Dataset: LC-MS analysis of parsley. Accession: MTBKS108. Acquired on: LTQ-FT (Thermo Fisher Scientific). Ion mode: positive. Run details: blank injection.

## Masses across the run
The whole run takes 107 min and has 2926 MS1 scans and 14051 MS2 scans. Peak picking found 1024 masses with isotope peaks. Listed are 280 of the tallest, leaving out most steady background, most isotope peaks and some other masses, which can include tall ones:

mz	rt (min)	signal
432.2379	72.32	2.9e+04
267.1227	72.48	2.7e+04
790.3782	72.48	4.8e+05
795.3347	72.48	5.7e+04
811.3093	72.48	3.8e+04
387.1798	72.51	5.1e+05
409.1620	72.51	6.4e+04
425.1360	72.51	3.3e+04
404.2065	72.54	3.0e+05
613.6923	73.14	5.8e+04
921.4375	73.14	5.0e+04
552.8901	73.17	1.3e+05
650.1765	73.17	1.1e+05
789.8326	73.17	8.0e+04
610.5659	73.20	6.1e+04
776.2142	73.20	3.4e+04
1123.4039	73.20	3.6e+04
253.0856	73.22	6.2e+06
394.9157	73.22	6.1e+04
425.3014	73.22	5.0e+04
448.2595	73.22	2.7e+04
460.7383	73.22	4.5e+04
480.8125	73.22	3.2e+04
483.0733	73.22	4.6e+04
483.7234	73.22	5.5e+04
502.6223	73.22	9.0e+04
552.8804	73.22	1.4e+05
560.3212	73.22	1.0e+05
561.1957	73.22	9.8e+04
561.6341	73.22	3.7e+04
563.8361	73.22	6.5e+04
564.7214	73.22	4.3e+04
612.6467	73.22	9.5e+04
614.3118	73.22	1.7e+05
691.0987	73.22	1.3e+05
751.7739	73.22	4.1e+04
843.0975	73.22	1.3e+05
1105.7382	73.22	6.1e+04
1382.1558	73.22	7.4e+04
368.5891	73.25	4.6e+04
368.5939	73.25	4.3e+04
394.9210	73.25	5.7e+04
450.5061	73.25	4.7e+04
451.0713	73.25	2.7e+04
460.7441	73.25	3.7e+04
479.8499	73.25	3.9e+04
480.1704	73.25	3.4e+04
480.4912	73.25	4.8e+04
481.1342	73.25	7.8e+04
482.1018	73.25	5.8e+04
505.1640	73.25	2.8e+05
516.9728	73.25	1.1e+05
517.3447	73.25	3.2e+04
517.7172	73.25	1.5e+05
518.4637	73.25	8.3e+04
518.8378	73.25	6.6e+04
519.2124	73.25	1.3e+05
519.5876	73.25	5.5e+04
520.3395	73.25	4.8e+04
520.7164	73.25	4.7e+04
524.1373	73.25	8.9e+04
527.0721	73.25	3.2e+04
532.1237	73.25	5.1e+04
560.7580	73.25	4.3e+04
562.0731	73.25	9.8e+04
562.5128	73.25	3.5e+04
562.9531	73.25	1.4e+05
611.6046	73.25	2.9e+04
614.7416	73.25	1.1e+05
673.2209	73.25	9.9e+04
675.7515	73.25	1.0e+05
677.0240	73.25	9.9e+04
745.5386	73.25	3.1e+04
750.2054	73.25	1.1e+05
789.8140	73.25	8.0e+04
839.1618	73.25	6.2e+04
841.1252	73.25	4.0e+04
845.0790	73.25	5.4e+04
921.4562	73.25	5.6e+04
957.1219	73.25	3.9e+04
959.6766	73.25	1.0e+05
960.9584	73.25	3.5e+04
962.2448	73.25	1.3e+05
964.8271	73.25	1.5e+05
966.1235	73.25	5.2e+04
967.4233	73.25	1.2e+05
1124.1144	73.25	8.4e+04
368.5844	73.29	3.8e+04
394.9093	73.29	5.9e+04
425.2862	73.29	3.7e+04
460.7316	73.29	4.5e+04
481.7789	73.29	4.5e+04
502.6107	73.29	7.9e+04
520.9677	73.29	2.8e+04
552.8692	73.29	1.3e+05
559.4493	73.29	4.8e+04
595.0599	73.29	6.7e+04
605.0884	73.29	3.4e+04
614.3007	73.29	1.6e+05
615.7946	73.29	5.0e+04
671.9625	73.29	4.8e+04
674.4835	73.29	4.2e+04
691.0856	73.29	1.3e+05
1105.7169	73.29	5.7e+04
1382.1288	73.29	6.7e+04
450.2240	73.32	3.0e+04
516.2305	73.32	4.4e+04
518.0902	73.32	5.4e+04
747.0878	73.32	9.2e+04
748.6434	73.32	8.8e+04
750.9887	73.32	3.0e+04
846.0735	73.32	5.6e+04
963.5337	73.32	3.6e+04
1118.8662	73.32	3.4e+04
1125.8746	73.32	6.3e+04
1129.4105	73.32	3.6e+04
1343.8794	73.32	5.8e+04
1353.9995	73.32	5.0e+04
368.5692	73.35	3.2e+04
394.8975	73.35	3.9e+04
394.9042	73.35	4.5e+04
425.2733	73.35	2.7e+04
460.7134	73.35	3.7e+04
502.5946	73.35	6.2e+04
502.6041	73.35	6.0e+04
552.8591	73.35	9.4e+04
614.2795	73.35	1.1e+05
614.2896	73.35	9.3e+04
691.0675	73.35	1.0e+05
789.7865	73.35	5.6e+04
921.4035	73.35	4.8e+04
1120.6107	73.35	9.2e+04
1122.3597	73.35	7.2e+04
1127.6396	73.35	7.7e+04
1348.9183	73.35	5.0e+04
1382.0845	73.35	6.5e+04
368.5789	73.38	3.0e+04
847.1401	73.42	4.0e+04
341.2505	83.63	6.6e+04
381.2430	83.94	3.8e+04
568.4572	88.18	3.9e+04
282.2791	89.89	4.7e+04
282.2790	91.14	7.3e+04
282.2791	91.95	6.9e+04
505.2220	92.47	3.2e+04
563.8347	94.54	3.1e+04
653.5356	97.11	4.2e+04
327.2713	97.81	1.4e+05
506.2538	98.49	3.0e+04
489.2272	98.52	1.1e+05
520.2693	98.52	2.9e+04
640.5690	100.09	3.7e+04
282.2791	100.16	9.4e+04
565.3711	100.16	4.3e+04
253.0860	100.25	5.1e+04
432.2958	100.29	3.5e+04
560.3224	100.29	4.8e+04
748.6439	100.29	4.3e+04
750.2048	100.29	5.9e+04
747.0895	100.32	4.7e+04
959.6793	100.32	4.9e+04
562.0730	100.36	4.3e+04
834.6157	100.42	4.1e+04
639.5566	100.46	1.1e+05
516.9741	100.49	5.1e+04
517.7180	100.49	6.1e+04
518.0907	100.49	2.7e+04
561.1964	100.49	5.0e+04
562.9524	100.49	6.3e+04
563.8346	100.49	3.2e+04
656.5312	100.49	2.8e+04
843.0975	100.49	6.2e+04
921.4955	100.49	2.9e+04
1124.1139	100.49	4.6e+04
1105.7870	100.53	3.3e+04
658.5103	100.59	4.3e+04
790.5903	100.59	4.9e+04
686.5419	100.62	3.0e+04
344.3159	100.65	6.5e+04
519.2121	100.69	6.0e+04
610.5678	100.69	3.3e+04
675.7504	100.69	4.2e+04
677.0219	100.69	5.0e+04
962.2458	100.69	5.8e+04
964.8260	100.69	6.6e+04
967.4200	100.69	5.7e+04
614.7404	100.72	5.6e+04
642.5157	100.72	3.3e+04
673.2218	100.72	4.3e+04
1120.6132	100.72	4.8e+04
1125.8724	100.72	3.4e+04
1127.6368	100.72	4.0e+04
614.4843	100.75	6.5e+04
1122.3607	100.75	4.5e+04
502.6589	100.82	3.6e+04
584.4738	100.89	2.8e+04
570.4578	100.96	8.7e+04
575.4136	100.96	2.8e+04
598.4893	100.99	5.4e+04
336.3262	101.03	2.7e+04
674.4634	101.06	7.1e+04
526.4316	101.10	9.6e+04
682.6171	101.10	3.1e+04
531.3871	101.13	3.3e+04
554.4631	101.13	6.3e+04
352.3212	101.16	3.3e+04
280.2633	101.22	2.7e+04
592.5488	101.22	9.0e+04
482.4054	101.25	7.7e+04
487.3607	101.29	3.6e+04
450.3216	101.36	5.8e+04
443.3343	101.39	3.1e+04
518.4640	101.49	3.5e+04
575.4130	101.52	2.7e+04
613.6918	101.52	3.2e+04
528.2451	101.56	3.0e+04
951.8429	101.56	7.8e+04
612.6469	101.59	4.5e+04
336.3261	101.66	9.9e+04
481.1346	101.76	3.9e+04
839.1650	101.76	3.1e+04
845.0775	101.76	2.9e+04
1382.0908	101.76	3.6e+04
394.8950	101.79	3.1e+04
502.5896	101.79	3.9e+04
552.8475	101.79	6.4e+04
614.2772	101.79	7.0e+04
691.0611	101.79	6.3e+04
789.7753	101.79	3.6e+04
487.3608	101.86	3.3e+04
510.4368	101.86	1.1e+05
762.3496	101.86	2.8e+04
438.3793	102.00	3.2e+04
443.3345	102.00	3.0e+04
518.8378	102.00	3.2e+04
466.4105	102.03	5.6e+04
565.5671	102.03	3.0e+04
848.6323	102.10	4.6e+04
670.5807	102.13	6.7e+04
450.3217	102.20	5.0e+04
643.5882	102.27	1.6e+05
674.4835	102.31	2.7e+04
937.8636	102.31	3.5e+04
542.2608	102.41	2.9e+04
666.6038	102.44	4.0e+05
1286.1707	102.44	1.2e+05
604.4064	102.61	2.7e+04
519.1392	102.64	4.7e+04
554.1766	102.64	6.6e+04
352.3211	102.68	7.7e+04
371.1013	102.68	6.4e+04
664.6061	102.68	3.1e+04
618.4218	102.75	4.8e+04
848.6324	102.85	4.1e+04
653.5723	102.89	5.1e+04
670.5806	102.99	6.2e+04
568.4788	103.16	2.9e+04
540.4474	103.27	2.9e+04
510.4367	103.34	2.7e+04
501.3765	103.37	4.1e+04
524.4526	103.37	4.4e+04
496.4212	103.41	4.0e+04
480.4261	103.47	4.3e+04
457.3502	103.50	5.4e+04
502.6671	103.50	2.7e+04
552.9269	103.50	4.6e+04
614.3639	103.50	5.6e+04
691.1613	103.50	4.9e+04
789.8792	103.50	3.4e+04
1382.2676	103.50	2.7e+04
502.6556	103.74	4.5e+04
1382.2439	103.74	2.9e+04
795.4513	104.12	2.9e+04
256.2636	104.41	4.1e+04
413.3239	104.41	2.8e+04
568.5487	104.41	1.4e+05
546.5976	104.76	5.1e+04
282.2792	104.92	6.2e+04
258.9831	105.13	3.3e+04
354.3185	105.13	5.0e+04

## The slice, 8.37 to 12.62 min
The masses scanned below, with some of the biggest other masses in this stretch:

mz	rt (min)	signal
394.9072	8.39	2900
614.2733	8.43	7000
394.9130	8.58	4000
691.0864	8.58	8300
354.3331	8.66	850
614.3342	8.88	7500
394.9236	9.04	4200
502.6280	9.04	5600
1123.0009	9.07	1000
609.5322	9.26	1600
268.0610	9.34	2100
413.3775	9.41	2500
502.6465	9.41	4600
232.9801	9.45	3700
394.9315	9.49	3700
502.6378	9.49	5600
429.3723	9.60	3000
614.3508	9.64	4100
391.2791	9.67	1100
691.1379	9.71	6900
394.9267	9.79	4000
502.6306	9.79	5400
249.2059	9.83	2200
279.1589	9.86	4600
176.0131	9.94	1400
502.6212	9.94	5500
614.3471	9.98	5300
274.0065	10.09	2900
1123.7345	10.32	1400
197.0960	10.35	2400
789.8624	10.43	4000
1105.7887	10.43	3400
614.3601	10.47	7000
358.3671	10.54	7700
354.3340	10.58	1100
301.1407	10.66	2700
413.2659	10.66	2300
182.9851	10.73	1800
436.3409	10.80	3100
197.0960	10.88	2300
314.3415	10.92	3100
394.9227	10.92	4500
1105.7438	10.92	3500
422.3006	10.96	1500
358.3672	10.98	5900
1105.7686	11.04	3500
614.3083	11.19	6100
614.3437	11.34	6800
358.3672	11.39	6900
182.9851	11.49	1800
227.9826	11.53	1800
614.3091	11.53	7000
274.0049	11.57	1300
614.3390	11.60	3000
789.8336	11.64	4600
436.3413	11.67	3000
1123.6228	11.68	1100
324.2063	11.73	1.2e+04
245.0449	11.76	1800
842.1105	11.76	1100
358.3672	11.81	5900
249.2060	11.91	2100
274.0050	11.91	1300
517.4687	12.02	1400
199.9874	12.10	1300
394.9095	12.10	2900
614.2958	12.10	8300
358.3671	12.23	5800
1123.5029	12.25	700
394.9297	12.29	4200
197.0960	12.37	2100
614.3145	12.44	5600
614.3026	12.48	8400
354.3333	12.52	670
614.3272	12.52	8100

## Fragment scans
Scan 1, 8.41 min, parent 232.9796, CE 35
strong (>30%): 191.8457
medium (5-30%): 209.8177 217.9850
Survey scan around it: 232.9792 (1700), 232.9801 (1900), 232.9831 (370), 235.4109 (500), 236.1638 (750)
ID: Likely inorganic or metal-containing ion. Estimated probability 0.80. The spectrum may be mixed.

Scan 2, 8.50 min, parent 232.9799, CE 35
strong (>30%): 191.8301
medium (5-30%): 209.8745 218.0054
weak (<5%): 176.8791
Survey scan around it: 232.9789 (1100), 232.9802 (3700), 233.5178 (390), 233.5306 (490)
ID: Likely inorganic or metal-containing ion. This scan alone may not settle the call. Estimated probability 0.78.

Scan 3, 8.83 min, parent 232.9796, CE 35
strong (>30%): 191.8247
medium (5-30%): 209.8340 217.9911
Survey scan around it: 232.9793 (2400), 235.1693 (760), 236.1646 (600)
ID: Likely inorganic or metal-containing ion. This scan alone may not settle the call. Estimated probability 0.78.

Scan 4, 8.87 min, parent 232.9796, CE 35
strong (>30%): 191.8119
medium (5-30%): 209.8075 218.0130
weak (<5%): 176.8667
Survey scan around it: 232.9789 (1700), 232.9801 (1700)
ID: Likely inorganic or metal-containing ion. Estimated probability 0.65.

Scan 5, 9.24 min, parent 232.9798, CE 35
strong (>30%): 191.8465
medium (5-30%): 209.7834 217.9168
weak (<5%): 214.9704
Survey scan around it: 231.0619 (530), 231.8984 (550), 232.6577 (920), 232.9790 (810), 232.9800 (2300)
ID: Likely inorganic or metal-containing ion. This scan alone may not settle the call. Estimated probability 0.78.

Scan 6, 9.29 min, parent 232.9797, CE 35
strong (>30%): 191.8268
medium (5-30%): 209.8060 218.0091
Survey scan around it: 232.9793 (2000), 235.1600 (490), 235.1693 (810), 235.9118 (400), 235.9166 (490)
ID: Likely inorganic or metal-containing ion. This scan alone may not settle the call. Estimated probability 0.78.

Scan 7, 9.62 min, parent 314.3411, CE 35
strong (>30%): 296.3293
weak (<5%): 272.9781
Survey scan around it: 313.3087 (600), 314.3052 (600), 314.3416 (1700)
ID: Best ion formula, uncertain: C20H44NO+.

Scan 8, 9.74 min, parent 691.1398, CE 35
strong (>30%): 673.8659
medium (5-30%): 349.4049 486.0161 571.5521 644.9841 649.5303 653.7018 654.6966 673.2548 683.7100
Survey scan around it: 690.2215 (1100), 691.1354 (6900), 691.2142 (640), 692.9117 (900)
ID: Likely inorganic or metal-containing ion. Estimated probability 0.65.

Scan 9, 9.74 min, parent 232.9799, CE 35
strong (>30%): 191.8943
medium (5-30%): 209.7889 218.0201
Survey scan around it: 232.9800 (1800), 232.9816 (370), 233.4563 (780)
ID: Likely inorganic or metal-containing ion. Estimated probability 0.80.

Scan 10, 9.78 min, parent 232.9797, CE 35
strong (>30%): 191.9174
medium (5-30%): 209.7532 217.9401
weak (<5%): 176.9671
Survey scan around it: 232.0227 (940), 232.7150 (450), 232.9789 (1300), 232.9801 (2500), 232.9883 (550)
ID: Likely inorganic or metal-containing ion. Estimated probability 0.65. The spectrum may be mixed.

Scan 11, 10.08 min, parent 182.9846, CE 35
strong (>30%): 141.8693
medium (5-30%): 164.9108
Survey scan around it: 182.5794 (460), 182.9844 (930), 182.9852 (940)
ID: Likely inorganic or metal-containing ion. Estimated probability 0.65. The spectrum may be mixed.

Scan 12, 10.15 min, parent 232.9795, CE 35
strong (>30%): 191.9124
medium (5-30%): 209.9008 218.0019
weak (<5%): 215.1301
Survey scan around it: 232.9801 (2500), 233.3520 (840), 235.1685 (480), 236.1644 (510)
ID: Likely inorganic or metal-containing ion. Estimated probability 0.65.

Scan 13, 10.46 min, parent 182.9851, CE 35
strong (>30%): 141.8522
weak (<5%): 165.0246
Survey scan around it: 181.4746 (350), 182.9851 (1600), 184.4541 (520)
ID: Likely inorganic or metal-containing ion. This scan alone may not settle the call. Estimated probability 0.78.

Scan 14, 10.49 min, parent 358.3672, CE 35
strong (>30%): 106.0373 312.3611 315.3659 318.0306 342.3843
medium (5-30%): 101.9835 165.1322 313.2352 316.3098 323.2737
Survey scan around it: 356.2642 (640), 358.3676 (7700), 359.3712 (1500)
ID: Best ion formula, uncertain: C22H48NO2+. Much of the strong signal is not assigned to this ion.

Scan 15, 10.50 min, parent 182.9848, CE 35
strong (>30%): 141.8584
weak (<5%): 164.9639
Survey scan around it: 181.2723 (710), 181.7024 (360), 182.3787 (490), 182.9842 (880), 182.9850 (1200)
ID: Likely inorganic or metal-containing ion. This scan alone may not settle the call. Estimated probability 0.78. The spectrum may be mixed.

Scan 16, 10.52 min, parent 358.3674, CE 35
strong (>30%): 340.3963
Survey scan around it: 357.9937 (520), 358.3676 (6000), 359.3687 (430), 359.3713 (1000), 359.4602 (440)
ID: Best ion formula, uncertain: C22H48NO2+. Much of the strong signal is not assigned to this ion.

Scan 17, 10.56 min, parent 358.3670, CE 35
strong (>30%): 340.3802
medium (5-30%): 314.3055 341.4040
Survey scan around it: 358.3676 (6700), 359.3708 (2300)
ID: Best ion formula, uncertain: C22H48NO2+. This scan alone may not settle the call. Much of the strong signal is not assigned to this ion.

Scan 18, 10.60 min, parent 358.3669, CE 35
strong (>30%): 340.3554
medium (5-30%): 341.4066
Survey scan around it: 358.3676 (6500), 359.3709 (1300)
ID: Best ion formula, uncertain: C22H48NO2+. This scan alone may not settle the call.

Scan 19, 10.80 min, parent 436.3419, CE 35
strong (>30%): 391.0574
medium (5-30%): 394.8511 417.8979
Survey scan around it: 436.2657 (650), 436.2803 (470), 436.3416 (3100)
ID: Best ion formula, uncertain: C26H46NO4+. Much of the strong signal is not assigned to this ion.

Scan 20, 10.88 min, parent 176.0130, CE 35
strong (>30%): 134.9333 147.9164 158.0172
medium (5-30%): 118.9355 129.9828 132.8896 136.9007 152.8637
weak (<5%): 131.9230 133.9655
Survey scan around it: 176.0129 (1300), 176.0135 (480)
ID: Likely inorganic or metal-containing ion. Estimated probability 0.65.

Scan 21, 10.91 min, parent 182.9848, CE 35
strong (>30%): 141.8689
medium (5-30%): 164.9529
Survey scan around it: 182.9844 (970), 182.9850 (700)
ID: Likely inorganic or metal-containing ion. Estimated probability 0.65.

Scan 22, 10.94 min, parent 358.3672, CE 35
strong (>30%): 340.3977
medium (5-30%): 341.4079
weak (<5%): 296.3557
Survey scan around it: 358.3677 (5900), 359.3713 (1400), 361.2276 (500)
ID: Best ion formula, uncertain: C22H48NO2+. Much of the strong signal is not assigned to this ion.

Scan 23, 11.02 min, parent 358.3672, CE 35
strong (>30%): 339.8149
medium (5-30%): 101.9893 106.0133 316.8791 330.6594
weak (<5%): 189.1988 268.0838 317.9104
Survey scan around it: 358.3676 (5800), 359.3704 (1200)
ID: Best ion formula, uncertain: C22H48NO2+. Much of the strong signal is not assigned to this ion.

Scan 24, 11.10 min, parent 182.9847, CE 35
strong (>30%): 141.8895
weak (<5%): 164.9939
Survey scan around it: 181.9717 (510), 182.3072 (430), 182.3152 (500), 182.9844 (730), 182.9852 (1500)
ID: Likely inorganic or metal-containing ion. Estimated probability 0.65. The spectrum may be mixed.

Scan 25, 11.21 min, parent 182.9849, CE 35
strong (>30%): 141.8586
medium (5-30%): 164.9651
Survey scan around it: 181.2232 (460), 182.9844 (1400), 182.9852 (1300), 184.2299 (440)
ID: Likely inorganic or metal-containing ion. Estimated probability 0.65.

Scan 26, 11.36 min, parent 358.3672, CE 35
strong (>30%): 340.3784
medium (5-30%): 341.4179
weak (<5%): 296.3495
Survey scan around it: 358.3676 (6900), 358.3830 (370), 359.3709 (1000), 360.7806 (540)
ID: Best ion formula, uncertain: C22H48NO2+. Much of the strong signal is not assigned to this ion.

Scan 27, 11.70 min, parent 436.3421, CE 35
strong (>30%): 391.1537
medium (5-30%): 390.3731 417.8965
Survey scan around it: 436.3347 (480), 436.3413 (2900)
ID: Best ion formula, uncertain: C26H46NO4+. Much of the strong signal is not assigned to this ion.

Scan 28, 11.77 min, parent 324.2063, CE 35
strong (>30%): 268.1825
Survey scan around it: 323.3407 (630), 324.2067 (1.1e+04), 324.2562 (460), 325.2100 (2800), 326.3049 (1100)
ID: Best ion formula, uncertain: C20H26N3O+. Estimated probability 0.68.
Peak formulas, by exact mass:
268.1825: C19H24O+•

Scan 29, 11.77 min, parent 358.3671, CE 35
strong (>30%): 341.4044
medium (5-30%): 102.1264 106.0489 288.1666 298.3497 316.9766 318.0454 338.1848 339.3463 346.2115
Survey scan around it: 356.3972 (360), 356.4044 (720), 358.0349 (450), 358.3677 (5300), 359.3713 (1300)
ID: Best ion formula, uncertain: C22H48NO2+. This scan alone may not settle the call. Much of the strong signal is not assigned to this ion.

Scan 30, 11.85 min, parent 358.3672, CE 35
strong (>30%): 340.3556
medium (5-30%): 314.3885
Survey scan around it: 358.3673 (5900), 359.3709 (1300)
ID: Best ion formula, uncertain: C22H48NO2+.

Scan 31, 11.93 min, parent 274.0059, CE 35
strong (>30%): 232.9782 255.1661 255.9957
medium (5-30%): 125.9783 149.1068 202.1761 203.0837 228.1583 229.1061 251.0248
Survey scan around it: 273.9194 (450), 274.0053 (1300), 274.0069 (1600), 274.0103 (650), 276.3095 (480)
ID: Losses from the precursor: H2O to 255.9957. No formula scored well. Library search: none. The spectrum may be mixed.

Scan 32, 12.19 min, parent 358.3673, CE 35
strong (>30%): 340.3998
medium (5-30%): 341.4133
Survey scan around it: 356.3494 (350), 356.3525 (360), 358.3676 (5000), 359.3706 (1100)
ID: Best ion formula, uncertain: C22H48NO2+. Much of the strong signal is not assigned to this ion.

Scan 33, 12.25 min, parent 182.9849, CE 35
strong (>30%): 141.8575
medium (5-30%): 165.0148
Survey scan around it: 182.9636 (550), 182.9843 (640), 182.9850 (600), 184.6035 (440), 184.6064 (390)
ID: Likely inorganic or metal-containing ion. Estimated probability 0.65. The spectrum may be mixed.

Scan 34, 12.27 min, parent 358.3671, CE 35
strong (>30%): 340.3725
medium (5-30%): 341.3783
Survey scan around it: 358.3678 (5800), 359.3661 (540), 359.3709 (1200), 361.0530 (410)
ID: Best ion formula, uncertain: C22H48NO2+. Much of the strong signal is not assigned to this ion.

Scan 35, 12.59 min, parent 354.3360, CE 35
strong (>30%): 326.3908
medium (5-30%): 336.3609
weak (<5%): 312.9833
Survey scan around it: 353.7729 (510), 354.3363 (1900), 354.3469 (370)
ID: Best ion formula, uncertain: C22H44NO2+. Much of the strong signal is not assigned to this ion.

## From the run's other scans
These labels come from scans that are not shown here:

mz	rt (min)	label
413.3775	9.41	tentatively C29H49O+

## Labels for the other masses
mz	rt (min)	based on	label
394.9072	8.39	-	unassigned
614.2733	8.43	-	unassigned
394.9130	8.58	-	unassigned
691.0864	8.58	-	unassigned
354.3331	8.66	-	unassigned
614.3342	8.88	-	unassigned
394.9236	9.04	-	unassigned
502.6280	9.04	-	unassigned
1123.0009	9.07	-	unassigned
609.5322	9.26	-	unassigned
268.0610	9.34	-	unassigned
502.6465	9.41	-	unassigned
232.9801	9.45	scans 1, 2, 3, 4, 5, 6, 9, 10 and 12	probably an inorganic or metal-containing ion
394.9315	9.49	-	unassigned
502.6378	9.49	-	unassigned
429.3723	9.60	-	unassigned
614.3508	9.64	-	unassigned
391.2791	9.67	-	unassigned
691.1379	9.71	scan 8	probably an inorganic or metal-containing ion
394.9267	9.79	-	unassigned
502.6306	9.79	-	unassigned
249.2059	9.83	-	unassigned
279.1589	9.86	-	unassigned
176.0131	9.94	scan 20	probably an inorganic or metal-containing ion
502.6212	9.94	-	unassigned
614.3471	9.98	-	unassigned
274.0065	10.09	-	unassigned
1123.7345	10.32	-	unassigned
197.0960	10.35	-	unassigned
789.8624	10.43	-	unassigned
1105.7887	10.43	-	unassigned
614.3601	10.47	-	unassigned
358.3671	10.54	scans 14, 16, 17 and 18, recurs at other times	tentatively C22H48NO2+ (the spectrum may be mixed) (perhaps background, or a peak's tail)
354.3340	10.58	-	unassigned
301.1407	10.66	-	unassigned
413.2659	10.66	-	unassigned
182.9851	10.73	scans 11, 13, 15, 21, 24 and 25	probably an inorganic or metal-containing ion
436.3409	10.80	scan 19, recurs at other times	tentatively C26H46NO4+ (the spectrum may be mixed) (perhaps background, or a peak's tail)
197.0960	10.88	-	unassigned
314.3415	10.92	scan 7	tentatively C20H44NO+
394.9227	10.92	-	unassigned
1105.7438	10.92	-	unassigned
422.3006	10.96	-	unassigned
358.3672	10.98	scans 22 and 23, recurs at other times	tentatively C22H48NO2+ (the spectrum may be mixed) (perhaps background, or a peak's tail)
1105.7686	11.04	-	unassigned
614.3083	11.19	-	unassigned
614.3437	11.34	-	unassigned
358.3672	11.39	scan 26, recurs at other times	tentatively C22H48NO2+ (the spectrum may be mixed) (perhaps background, or a peak's tail)
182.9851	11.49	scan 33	probably an inorganic or metal-containing ion
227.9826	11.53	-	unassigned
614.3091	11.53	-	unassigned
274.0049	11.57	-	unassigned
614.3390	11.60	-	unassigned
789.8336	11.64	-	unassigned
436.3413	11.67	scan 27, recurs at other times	tentatively C26H46NO4+ (the spectrum may be mixed) (perhaps background, or a peak's tail)
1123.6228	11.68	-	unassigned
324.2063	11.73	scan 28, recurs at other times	tentatively C20H26N3O+ (perhaps background, or a peak's tail)
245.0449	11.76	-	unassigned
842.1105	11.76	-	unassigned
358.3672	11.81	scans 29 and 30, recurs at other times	tentatively C22H48NO2+ (the spectrum may be mixed) (perhaps background, or a peak's tail)
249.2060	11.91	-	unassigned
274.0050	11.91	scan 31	unassigned
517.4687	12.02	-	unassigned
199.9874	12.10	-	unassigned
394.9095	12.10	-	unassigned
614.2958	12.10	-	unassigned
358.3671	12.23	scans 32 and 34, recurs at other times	tentatively C22H48NO2+ (the spectrum may be mixed) (perhaps background, or a peak's tail)
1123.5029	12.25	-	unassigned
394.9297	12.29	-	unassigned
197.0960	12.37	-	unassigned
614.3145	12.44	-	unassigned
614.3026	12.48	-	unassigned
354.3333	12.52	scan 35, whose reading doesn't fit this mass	unassigned
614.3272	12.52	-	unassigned